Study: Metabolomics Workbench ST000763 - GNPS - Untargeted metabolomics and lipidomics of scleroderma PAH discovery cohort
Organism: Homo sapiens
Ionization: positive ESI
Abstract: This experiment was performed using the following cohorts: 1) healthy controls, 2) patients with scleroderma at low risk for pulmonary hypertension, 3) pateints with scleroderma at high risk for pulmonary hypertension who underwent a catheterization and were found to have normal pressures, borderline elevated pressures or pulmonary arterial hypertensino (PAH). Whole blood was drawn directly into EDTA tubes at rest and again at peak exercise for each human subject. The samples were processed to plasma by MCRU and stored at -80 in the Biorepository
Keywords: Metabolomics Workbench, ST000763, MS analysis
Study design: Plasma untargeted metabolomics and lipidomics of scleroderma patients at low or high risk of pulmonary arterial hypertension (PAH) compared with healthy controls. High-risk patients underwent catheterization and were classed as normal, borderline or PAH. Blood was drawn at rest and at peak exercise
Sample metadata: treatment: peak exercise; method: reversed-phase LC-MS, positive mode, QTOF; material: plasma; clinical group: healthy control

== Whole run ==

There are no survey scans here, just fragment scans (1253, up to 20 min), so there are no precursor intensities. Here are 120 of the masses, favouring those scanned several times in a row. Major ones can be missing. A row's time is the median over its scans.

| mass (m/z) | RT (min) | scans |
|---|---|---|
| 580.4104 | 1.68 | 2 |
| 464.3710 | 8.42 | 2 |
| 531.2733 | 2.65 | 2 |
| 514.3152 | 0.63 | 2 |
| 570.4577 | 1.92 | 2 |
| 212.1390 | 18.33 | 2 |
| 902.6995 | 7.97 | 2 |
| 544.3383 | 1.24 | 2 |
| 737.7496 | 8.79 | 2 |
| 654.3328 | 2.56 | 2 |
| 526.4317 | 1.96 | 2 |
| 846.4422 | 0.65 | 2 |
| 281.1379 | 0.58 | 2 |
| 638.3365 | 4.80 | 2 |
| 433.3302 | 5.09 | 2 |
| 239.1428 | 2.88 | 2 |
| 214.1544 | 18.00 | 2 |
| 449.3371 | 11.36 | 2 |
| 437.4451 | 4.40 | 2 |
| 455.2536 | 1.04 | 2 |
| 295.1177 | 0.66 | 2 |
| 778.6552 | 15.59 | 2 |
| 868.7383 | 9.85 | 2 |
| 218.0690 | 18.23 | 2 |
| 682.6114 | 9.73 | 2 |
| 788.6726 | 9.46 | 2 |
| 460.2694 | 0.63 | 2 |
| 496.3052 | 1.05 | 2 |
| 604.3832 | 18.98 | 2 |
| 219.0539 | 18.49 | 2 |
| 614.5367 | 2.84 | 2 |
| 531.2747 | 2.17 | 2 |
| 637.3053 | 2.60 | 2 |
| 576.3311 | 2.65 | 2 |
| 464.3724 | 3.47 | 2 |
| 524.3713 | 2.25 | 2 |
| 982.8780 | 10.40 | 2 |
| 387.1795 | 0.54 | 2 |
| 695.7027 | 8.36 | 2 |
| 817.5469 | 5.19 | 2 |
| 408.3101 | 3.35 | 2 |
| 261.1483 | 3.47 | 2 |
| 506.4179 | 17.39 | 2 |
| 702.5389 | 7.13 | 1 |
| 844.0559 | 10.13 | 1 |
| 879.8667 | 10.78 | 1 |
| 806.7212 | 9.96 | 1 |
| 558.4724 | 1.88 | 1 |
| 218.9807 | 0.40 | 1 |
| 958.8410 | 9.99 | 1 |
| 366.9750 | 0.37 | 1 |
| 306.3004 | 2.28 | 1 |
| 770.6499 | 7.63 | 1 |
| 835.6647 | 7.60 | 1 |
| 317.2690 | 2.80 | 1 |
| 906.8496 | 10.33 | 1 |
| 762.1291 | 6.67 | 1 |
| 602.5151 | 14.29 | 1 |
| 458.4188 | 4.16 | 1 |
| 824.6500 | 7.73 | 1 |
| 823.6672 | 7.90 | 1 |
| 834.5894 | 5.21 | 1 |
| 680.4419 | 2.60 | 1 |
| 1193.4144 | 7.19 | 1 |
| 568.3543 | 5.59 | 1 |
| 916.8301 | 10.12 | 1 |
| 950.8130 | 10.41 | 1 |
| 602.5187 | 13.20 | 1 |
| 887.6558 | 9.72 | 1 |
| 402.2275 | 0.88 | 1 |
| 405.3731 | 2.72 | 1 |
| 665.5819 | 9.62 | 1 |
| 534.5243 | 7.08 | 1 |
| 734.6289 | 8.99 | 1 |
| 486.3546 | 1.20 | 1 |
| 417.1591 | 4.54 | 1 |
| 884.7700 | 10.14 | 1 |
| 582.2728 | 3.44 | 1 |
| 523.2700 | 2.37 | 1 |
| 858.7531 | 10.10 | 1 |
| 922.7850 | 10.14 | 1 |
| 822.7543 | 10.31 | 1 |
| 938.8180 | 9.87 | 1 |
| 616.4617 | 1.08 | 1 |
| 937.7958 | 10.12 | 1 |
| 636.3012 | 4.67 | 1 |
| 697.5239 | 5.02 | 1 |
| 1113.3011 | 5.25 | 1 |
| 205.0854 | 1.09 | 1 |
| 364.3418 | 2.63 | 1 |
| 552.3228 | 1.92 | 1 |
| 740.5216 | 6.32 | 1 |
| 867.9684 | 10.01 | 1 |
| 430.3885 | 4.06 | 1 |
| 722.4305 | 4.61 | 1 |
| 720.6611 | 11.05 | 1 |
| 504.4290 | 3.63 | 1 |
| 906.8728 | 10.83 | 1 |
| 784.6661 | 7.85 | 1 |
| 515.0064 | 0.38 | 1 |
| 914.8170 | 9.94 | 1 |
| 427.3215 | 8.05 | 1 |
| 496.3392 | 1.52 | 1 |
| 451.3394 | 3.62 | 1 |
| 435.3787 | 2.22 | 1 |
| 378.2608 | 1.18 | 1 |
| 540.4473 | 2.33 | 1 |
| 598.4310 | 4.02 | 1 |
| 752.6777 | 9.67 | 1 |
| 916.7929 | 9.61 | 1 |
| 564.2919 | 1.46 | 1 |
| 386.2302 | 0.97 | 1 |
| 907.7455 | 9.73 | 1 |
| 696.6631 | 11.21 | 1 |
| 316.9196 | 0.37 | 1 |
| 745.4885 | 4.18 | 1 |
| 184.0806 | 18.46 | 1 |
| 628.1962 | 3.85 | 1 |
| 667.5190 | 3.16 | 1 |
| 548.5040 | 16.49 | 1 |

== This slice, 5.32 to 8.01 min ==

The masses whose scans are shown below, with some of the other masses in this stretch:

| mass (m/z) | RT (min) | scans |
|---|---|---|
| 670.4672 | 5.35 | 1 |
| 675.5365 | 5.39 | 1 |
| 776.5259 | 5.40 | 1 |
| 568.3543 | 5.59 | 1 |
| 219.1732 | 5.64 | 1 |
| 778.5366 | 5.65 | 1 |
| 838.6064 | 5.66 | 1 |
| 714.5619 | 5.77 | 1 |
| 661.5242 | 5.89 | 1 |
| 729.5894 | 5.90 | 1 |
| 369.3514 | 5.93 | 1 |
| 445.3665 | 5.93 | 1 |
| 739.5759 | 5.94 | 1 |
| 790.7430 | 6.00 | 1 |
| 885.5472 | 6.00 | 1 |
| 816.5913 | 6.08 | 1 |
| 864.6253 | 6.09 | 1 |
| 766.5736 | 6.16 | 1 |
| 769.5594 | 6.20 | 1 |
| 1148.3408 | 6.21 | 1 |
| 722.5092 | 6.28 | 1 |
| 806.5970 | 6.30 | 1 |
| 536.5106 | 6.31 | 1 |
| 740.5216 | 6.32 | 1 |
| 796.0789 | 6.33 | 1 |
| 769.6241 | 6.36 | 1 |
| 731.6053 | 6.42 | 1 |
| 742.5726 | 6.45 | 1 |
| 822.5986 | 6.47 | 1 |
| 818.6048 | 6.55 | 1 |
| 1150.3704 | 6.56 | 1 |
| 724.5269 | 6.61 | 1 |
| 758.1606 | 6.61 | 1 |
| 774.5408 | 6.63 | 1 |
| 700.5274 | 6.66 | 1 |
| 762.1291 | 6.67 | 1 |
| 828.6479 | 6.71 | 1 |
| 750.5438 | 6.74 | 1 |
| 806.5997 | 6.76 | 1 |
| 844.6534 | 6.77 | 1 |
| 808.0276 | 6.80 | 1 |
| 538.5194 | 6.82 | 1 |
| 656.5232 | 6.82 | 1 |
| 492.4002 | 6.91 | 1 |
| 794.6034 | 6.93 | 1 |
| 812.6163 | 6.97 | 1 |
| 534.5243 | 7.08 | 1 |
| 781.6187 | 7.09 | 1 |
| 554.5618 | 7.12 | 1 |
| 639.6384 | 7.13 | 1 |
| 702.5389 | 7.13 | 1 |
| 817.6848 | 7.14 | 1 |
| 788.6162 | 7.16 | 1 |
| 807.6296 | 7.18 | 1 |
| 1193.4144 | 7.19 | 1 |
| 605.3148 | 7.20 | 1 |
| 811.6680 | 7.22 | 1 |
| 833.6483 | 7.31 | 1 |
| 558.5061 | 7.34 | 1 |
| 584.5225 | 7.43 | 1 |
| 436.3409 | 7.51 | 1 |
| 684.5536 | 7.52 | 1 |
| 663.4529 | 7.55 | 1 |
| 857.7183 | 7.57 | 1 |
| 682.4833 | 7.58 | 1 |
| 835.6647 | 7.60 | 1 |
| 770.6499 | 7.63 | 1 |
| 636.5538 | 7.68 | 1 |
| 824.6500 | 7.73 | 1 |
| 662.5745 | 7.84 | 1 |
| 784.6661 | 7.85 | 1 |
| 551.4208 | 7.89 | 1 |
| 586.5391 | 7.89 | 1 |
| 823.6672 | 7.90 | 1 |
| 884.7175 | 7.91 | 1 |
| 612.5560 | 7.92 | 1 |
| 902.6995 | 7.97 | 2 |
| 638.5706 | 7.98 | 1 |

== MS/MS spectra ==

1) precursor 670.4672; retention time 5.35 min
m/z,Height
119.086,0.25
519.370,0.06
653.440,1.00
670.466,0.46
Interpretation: Ion formula probably C40H64NO7+. Confidence 0.87.
Peaks: 119.086 = C9H11+; 519.370 = C31H51O6+; 653.440 = C40H61O7+ (loss of NH3); 670.466 = C40H64NO7+ (precursor)

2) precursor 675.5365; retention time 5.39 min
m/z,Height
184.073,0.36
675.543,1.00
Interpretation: Candidate ion formulas, none certain: C45H71O4+ 0.26.

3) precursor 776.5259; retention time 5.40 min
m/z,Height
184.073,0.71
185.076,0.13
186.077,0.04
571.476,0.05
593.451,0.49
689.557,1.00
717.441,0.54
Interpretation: PC 36:7, C44H74NO8P, [M+H]+; phosphatidylcholine by its class-specific fragments.
Peaks: 184.073 = C5H15NO4P+

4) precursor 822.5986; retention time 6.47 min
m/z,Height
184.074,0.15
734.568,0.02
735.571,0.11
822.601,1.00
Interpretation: Likely formula C47H84NO8P ([M+H]+, ion C47H85NO8P+). Confidence 0.91.
Peaks: 184.074 = C5H15NO4P+; 735.571 = C44H80O6P+ (loss of C3H5NO2); 822.601 = C47H85NO8P+ (precursor)

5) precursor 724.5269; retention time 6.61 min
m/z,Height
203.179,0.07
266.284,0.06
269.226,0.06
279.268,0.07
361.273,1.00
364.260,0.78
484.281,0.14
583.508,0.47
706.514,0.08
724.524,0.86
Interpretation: Lipid PE O-36:5 (C41H74NO7P, [M+H]+), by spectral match. Compound class: ether phosphatidylethanolamine.
Peaks: 203.179 = C15H23+; 266.284 = C18H36N+; 269.226 = C20H29+; 279.268 = C19H35O+; 361.273 = C23H37O3+; 364.260 = C18H39NO4P+; 484.281 = C25H43NO6P+; 583.508 = C39H67O3+; 724.524 = C41H75NO7P+ (precursor)

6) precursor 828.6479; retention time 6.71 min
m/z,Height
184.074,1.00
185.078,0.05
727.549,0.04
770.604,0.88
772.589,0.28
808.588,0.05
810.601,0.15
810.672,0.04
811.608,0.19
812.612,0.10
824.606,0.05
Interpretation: Ion formula probably C47H91NO8P+. Confidence 0.90. Class: Glycerophospholipids.
Peaks: 184.074 = C5H15NO4P+; 770.604 = C44H85NO7P+ (loss of C3H6O); 772.589 = C43H83NO8P+ (loss of C4H8)

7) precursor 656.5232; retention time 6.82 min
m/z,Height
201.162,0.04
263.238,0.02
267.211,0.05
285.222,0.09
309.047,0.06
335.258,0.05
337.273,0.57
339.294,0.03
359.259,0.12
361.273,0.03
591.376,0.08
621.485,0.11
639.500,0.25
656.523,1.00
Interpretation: Likely formula C41H66O5 ([M+NH4]+, ion C41H70NO5+). Confidence 0.97. Class: Glycerolipids.
Peaks: 263.238 = C18H31O+; 267.211 = C20H27+; 285.222 = C20H29O+; 335.258 = C21H35O3+; 337.273 = C21H37O3+; 359.259 = C23H35O3+; 361.273 = C23H37O3+; 639.500 = C41H67O5+ (loss of NH3); 656.523 = C41H70NO5+ (precursor)

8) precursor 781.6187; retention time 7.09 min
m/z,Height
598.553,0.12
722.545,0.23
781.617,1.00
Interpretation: Likely formula C43H87N2O6P ([M+Na]+, ion C43H87N2NaO6P+). Confidence 0.90. Class: Sphingolipids.
Peaks: 598.553 = C38H73NNaO2+; 722.545 = C40H78NNaO6P+ (loss of C3H9N); 781.617 = C43H87N2NaO6P+ (precursor)

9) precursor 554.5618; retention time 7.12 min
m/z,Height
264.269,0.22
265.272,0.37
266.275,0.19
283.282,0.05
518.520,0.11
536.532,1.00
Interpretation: Ion formula probably C34H72N3O2+. This ion alone may not settle the call. Confidence 0.51.
Peaks: 264.269 = C18H34N+

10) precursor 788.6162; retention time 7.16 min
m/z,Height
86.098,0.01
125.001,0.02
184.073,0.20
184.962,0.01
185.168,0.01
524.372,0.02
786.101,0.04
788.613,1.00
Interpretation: Level 3: PC 36:1 | C44H86NO8P | [M+H]+.
Peaks: 125.001 = C2H6O4P+; 184.073 = C5H15NO4P+; 524.372 = C26H55NO7P+; 788.613 = C44H87NO8P+ (precursor)

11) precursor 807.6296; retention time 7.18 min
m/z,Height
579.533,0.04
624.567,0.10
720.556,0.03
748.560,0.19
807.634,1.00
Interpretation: [M+Na]+ of SM 40:2;O2, C45H89N2O6P. Confidence 0.96.
Peaks: 748.560 = C42H80NNaO6P+ (loss of C3H9N); 807.634 = C45H89N2NaO6P+ (precursor)

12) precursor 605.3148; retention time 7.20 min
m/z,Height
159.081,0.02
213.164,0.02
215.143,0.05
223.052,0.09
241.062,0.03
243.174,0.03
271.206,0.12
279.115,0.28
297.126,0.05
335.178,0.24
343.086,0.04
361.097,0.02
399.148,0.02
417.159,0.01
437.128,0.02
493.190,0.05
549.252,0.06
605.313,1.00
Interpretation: C33H50O6P2, [M+H]+: Bis (2,4-di-tert-butylphenyl) pentaerythritol diphosphite or an isomer (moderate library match). CC(C)(C)c1ccc(OP2OCC3(CO2)COP(Oc2ccc(C(C)(C)C)cc2C(C)(C)C)OC3)c(C(C)(C)C)c1.
Peaks: 159.081 = C11H11O+; 213.164 = C16H21+; 215.143 = C15H19O+; 223.052 = C11H12O3P+; 243.174 = C17H23O+; 271.206 = C19H27O+; 279.115 = C15H20O3P+; 335.178 = C19H28O3P+; 605.313 = C33H51O6P2+ (precursor)

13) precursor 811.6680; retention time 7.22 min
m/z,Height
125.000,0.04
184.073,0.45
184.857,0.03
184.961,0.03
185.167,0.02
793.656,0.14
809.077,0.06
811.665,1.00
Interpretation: SM 42:3;O2, C47H91N2O6P, [M+H]+; sphingomyelin by its class-specific fragments.
Peaks: 125.000 = C2H6O4P+; 184.073 = C5H15NO4P+; 793.656 = C47H90N2O5P+ (loss of H2O); 811.665 = C47H92N2O6P+ (precursor)

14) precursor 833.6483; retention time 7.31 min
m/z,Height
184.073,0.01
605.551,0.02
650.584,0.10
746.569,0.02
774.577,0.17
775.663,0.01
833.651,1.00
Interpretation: [M+Na]+ of SM 42:3;O2, C47H91N2O6P. Confidence 0.95.
Peaks: 746.569 = C42H80N2NaO5P+•; 774.577 = C44H82NNaO6P+ (loss of C3H9N); 833.651 = C47H91N2NaO6P+ (precursor)

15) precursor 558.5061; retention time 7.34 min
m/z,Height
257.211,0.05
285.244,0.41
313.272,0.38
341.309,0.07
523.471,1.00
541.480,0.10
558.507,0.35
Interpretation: DG 14:0_16:0, C33H64O5, [M+NH4]+; diacylglycerol by its class-specific fragments.
Peaks: 257.211 = C15H29O3+; 285.244 = C17H33O3+; 523.471 = C33H63O4+ (loss of H2O + NH3); 558.507 = C33H68NO5+ (precursor)

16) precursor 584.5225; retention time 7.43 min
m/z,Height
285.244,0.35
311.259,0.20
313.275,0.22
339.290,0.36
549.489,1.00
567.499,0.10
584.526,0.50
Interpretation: Level 3: DG 32:1 | C35H66O5 | [M+NH4]+.
Peaks: 285.244 = C17H33O3+; 311.259 = C19H35O3+; 313.275 = C19H37O3+; 339.290 = C21H39O3+; 549.489 = C35H65O4+ (loss of H2O + NH3); 567.499 = C35H67O5+ (loss of NH3); 584.526 = C35H70NO5+ (precursor)

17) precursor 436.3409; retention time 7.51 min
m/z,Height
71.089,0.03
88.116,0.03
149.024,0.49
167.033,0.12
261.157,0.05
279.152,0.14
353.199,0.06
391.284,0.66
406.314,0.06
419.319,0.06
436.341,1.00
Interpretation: Likely formula C26H42O4 ([M+NH4]+, ion C26H46NO4+). Confidence 0.91. Class: Benzene and substituted derivatives.
Peaks: 149.024 = C8H5O3+; 167.033 = C8H7O4+; 391.284 = C24H39O4+ (loss of C2H7N); 419.319 = C26H43O4+ (loss of NH3); 436.341 = C26H46NO4+ (precursor)

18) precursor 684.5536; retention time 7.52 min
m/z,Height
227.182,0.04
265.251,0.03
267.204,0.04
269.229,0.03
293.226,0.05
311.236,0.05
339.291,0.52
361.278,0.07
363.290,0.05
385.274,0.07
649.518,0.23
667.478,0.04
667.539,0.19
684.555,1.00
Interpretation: Lipid: DG 18:1_22:6 (C43H70O5, [M+NH4]+).
Peaks: 293.226 = C22H29+; 311.236 = C22H31O+; 339.291 = C21H39O3+; 361.278 = C26H35N+•; 363.290 = C23H39O3+; 385.274 = C25H37O3+; 649.518 = C43H69O4+ (loss of H2O + NH3); 684.555 = C43H74NO5+ (precursor)

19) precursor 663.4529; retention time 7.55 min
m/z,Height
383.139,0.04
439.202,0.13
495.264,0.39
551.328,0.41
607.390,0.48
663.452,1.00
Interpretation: [M+H]+, C42H63O4P, CC(C)(C)c1ccc(OP(=O)(Oc2ccc(C(C)(C)C)cc2C(C)(C)C)Oc2ccc(C(C)(C)C)cc2C(C)(C)C)c(C(C)(C)C)c1, Tris(2,4-di-tert-butylphenyl)phosphate [level 2]. Belongs to Organic acids and derivatives > Organic phosphoric acids and derivatives.
Peaks: 383.139 = C22H24O4P+; 439.202 = C26H32O4P+; 495.264 = C30H40O4P+; 551.328 = C34H48O4P+; 607.390 = C38H56O4P+ (loss of C4H8); 663.452 = C42H64O4P+ (precursor)

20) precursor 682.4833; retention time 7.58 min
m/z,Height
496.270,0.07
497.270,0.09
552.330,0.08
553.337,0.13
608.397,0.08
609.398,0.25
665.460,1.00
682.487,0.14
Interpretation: Ion formula probably C42H67NO4P+. What was isolated is the M+2 isotope of that ion. Confidence 0.54.

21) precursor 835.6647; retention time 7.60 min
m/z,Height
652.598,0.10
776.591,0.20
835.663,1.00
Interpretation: [M+Na]+ of SM 42:2;O2, C47H93N2O6P. Confidence 0.95.
Peaks: 776.591 = C44H84NNaO6P+ (loss of C3H9N); 835.663 = C47H93N2NaO6P+ (precursor)

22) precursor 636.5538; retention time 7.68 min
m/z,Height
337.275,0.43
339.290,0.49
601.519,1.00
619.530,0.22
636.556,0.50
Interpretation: Fragments are those of a diacylglycerol. Mass fits DG 18:1_18:2, C39H70O5, as [M+NH4]+. Chain lengths come from the fragments; sn-positions and double-bond positions are open.
Peaks: 337.275 = C21H37O3+; 339.290 = C21H39O3+; 601.519 = C39H69O4+ (loss of H2O + NH3); 619.530 = C39H71O5+ (loss of NH3); 636.556 = C39H74NO5+ (precursor)

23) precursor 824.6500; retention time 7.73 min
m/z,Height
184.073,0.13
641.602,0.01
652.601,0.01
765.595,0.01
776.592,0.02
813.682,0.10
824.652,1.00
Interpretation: ether phosphatidylcholine; PC O-40:4; C48H90NO7P; [M+H]+. Only the total of carbons and double bonds is known.
Peaks: 184.073 = C5H15NO4P+; 824.652 = C48H91NO7P+ (precursor)

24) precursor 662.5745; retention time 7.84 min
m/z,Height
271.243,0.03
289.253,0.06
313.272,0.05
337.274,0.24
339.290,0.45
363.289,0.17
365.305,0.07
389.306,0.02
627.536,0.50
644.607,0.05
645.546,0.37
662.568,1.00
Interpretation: [M+NH4]+ of DG 38:4, C41H72O5 (rule-based lipid annotation).
Peaks: 271.243 = C20H31+; 289.253 = C20H33O+; 337.274 = C21H37O3+; 339.290 = C21H39O3+; 363.289 = C23H39O3+; 365.305 = C23H41O3+; 389.306 = C25H41O3+; 627.536 = C41H71O4+ (loss of H2O + NH3); 645.546 = C41H73O5+ (loss of NH3); 662.568 = C41H76NO5+ (precursor)

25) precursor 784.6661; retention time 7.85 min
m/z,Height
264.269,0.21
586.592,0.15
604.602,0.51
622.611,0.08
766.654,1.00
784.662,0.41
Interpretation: Likely formula C46H89NO8 ([M+H]+, ion C46H90NO8+). Confidence 1.00. Class: Sphingolipids.
Peaks: 264.269 = C18H34N+; 586.592 = C40H76NO+; 604.602 = C40H78NO2+; 622.611 = C40H80NO3+; 766.654 = C46H88NO7+ (loss of H2O); 784.662 = C46H90NO8+ (precursor)

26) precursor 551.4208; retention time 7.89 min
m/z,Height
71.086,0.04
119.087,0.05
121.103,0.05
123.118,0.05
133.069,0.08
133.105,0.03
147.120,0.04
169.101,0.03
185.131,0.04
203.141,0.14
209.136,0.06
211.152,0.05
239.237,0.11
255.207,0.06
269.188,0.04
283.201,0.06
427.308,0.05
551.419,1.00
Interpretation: By mass alone: 169.101 C13H13+, 119.087 C9H11+, 71.086 C5H11+.

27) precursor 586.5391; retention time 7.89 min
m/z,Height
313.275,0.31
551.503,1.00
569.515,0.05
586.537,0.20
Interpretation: DG 16:0_16:0, C35H68O5, [M+NH4]+; diacylglycerol by its class-specific fragments.
Peaks: 313.275 = C19H37O3+; 551.503 = C35H67O4+ (loss of H2O + NH3); 569.515 = C35H69O5+ (loss of NH3); 586.537 = C35H72NO5+ (precursor)

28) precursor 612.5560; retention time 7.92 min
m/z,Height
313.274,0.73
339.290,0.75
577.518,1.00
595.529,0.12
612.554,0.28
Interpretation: diacylglycerol; DG 16:0_18:1; C37H70O5; [M+NH4]+.
Peaks: 313.274 = C19H37O3+; 339.290 = C21H39O3+; 577.518 = C37H69O4+ (loss of H2O + NH3); 595.529 = C37H71O5+ (loss of NH3); 612.554 = C37H74NO5+ (precursor)

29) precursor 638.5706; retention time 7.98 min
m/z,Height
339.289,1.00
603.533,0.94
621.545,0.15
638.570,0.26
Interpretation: The fragments point to diacylglycerol: DG 18:1_18:1, C39H72O5, [M+NH4]+.
Peaks: 339.289 = C21H39O3+; 603.533 = C39H71O4+ (loss of H2O + NH3); 621.545 = C39H73O5+ (loss of NH3); 638.570 = C39H76NO5+ (precursor)

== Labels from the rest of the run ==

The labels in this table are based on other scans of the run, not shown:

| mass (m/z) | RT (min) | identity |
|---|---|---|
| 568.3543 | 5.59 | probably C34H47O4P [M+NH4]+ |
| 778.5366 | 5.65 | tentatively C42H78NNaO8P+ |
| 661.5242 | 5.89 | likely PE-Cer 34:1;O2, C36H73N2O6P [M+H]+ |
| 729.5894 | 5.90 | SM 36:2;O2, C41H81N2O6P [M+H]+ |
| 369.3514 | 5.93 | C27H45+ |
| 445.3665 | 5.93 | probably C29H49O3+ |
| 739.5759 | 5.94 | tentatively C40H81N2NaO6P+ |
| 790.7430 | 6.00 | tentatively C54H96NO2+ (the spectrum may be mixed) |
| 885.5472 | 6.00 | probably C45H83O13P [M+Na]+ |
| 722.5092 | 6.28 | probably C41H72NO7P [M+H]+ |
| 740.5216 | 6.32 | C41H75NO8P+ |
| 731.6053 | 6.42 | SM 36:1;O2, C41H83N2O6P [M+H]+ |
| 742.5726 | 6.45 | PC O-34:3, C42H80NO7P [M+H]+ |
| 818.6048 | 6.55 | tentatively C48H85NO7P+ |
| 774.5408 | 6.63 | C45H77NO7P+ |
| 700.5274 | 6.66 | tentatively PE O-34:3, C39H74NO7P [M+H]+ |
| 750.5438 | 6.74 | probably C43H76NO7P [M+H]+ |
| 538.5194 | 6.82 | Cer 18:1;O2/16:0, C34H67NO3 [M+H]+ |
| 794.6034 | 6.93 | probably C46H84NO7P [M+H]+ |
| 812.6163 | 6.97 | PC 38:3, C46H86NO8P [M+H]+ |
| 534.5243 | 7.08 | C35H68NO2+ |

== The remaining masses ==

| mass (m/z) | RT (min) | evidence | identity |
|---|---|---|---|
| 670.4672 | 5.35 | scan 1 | tentatively C40H64NO7+ |
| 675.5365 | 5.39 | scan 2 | no label |
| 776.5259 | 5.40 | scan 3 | PC 36:7, C44H74NO8P [M+H]+ |
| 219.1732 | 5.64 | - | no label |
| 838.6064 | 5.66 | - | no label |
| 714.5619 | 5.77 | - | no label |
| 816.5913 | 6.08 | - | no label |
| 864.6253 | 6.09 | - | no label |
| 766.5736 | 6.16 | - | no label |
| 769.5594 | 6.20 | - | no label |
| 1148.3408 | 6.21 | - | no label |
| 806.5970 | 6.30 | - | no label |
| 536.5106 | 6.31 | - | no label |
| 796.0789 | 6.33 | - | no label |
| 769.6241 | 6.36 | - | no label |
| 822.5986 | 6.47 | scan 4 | probably C47H84NO8P [M+H]+ |
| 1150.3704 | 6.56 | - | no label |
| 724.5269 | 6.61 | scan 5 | putatively PE O-36:5, C41H74NO7P [M+H]+ |
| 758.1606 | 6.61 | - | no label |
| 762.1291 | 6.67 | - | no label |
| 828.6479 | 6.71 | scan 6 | tentatively C47H91NO8P+ |
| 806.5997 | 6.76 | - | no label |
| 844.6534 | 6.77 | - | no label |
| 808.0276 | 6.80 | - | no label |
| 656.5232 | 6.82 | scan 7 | probably C41H66O5 [M+NH4]+ |
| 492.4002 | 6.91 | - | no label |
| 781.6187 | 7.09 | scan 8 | probably C43H87N2O6P [M+Na]+ |
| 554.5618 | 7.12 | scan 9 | tentatively C34H72N3O2+ |
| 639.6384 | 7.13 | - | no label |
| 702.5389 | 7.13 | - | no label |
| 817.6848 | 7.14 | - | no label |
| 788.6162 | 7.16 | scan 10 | PC 36:1, C44H86NO8P [M+H]+ |
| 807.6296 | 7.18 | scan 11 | SM 40:2;O2, C45H89N2O6P [M+Na]+ |
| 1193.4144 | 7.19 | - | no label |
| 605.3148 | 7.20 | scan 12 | tentatively Bis (2,4-di-tert-butylphenyl) pentaerythritol diphosphite or an isomer, C33H50O6P2 [M+H]+, usually a lab contaminant |
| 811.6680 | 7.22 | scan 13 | SM 42:3;O2, C47H91N2O6P [M+H]+ |
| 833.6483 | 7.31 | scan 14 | SM 42:3;O2, C47H91N2O6P [M+Na]+ |
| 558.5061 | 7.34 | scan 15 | DG 14:0_16:0, C33H64O5 [M+NH4]+ |
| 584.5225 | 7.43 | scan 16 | DG 32:1, C35H66O5 [M+NH4]+ |
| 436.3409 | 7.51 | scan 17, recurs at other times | probably C26H42O4 [M+NH4]+ (perhaps background, or a peak's tail) |
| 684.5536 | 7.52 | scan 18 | DG 18:1_22:6, C43H70O5 [M+NH4]+ |
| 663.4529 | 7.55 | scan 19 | putatively Tris(2,4-di-tert-butylphenyl)phosphate, C42H63O4P [M+H]+, usually a lab contaminant |
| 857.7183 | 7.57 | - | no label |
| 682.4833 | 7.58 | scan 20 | perhaps an isotope peak of C42H67NO4P+ |
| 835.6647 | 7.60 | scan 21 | SM 42:2;O2, C47H93N2O6P [M+Na]+ |
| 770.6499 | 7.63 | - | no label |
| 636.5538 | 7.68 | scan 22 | DG 18:1_18:2, C39H70O5 [M+NH4]+ |
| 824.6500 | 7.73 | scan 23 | PC O-40:4, C48H90NO7P [M+H]+ |
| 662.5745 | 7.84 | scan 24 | DG 38:4, C41H72O5 [M+NH4]+ |
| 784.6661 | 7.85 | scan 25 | probably C46H89NO8 [M+H]+ |
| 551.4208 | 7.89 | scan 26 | no label |
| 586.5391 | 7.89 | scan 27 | DG 16:0_16:0, C35H68O5 [M+NH4]+ |
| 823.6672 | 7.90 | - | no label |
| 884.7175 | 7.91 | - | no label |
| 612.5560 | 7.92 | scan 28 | DG 16:0_18:1, C37H70O5 [M+NH4]+ |
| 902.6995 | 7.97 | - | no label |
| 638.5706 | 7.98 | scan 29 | DG 18:1_18:1, C39H72O5 [M+NH4]+ |